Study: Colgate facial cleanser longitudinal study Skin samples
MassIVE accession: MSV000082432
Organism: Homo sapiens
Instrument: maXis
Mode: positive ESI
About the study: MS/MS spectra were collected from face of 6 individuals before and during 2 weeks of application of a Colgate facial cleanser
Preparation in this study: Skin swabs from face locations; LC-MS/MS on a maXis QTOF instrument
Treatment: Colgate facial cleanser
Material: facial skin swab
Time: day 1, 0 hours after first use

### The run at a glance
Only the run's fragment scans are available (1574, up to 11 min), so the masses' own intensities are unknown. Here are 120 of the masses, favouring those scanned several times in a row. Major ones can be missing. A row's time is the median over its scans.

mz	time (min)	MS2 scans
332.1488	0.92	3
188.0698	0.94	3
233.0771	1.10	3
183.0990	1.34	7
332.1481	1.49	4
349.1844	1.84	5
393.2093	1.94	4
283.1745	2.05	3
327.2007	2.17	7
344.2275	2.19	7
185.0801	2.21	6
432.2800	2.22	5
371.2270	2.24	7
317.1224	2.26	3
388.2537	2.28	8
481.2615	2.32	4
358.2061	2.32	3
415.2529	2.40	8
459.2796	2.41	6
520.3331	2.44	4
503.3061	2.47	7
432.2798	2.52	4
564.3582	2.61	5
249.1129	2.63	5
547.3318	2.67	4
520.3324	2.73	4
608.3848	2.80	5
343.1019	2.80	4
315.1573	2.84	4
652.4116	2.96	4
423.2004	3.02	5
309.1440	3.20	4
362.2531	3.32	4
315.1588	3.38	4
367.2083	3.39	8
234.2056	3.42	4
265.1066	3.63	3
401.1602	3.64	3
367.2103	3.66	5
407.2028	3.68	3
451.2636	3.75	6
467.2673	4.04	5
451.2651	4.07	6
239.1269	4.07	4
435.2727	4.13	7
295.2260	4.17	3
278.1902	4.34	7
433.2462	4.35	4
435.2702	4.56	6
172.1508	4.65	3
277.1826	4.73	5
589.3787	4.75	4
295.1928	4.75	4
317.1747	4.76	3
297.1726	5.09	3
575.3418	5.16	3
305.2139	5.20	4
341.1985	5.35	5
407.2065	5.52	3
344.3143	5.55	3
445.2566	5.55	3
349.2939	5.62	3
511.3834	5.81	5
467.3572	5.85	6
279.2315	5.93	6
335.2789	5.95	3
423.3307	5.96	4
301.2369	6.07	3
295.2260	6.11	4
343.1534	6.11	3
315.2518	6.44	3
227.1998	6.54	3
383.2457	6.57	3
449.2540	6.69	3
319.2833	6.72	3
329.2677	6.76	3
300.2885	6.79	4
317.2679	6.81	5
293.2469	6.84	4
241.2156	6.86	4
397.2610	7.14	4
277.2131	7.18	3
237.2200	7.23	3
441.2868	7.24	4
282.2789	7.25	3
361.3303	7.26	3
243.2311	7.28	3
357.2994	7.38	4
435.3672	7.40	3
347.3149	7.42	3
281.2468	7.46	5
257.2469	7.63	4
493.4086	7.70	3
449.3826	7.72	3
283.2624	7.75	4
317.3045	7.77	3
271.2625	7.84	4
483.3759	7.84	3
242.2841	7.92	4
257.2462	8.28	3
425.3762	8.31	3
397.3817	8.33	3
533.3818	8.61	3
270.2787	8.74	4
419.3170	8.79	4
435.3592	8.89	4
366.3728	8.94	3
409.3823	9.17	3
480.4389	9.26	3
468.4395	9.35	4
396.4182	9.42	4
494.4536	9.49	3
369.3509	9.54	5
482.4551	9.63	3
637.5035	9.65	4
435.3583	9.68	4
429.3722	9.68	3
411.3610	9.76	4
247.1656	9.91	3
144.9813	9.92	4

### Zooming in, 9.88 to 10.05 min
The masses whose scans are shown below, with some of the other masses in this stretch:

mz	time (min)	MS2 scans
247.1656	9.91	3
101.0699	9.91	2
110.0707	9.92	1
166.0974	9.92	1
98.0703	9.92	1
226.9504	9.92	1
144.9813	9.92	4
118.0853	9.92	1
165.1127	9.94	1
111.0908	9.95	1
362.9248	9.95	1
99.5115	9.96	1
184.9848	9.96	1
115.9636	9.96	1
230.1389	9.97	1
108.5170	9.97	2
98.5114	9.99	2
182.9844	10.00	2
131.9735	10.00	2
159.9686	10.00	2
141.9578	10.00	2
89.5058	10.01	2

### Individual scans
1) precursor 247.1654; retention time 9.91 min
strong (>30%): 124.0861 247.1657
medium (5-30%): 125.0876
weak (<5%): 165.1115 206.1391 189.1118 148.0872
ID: Ion formula probably C12H19N6+. (p = 0.74).
Peak assignments: 124.0861 C6H10N3+; 206.1391 C10H16N5+ (C2H3N lost); 247.1657 C12H19N6+ precursor

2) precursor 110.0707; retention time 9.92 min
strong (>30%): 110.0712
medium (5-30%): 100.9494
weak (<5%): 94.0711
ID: The ion is C5H8N3+. A better scan would help confirm this.

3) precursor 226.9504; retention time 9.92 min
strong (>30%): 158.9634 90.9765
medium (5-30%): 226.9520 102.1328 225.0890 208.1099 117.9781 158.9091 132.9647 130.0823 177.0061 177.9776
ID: Reads as salt cluster ion. A better scan would help confirm this. (p = 0.95)

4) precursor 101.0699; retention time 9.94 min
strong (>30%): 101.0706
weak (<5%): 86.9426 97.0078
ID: Ion formula probably C4H9N2O+. A better scan would help confirm this.

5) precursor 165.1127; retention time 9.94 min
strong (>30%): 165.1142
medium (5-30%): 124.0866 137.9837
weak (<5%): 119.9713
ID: The ion is C8H13N4+. (p = 0.92).
Peak assignments: 124.0866 C6H10N3+ (C2H3N lost); 165.1142 C8H13N4+ precursor

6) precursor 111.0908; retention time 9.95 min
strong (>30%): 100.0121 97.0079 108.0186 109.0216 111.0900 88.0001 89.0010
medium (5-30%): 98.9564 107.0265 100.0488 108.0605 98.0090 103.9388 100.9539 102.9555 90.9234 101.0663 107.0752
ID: The ion is C6H11N2+. A better scan would help confirm this. Much of the strong signal is not assigned to this ion.

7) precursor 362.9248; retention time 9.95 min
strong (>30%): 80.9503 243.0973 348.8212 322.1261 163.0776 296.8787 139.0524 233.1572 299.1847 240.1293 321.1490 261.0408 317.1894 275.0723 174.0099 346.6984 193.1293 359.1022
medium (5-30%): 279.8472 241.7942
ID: Reads as salt cluster ion. A better scan would help confirm this. (p = 0.77)

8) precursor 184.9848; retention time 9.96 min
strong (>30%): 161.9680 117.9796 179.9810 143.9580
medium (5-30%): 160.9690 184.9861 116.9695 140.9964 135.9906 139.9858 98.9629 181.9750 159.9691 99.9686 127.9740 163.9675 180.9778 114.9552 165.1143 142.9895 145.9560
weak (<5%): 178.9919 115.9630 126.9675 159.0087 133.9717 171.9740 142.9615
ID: Reads as inorganic or metal-containing ion. (p = 0.80)

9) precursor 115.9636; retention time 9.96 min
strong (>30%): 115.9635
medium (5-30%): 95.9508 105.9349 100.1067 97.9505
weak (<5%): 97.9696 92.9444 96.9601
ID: Reads as inorganic or metal-containing ion. (p = 0.80)

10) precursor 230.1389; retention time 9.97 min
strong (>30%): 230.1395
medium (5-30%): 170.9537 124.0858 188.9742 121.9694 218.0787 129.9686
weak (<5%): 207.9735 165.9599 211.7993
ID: Ion formula probably C12H16N5+. This ion alone may not settle the call.

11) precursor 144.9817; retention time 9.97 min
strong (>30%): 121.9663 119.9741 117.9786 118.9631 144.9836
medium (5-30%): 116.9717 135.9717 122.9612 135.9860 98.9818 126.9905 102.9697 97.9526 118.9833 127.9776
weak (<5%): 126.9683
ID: Reads as inorganic or metal-containing ion. (p = 0.80)

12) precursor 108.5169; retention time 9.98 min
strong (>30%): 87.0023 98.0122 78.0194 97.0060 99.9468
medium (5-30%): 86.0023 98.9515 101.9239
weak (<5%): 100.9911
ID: Reads as inorganic or metal-containing ion. A better scan would help confirm this. (p = 0.76)

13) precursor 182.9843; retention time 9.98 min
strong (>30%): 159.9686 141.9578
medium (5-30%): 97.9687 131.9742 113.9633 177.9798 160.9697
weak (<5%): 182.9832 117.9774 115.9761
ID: Reads as inorganic or metal-containing ion. (p = 0.80)

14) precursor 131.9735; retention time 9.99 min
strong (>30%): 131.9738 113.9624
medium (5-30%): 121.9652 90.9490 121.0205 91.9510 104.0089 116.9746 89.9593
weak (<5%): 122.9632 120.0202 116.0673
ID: Probably not a sample metabolite as such: iron adduct ion, FeC2H6NO2+. A better scan would help confirm this. (p = 0.93)

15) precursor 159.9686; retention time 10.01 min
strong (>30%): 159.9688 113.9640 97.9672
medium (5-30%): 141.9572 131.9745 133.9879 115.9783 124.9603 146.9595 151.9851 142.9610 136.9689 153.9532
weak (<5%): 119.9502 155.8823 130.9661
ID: Reads as inorganic or metal-containing ion. (p = 0.80)

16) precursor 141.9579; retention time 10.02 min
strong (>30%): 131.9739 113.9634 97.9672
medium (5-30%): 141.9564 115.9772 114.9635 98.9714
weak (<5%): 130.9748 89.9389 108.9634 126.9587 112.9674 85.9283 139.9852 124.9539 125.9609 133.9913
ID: Reads as inorganic or metal-containing ion. (p = 0.80)

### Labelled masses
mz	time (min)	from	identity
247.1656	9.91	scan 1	tentatively C12H19N6+
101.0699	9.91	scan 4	tentatively C4H9N2O+
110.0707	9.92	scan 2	probably C5H8N3+
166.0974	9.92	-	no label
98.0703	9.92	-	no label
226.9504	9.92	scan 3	probably a salt cluster ion
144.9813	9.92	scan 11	probably an inorganic or metal-containing ion
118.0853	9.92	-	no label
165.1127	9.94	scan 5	C8H13N4+
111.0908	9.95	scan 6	probably C6H11N2+ (the spectrum may be mixed)
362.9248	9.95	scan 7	probably a salt cluster ion
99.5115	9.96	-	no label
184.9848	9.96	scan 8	probably an inorganic or metal-containing ion
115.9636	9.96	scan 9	probably an inorganic or metal-containing ion
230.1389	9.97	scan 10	tentatively C12H16N5+
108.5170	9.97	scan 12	probably an inorganic or metal-containing ion
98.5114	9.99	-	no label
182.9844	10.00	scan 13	probably an inorganic or metal-containing ion
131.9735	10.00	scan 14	probably an iron adduct ion
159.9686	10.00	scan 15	probably an inorganic or metal-containing ion
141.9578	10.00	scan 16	probably an inorganic or metal-containing ion
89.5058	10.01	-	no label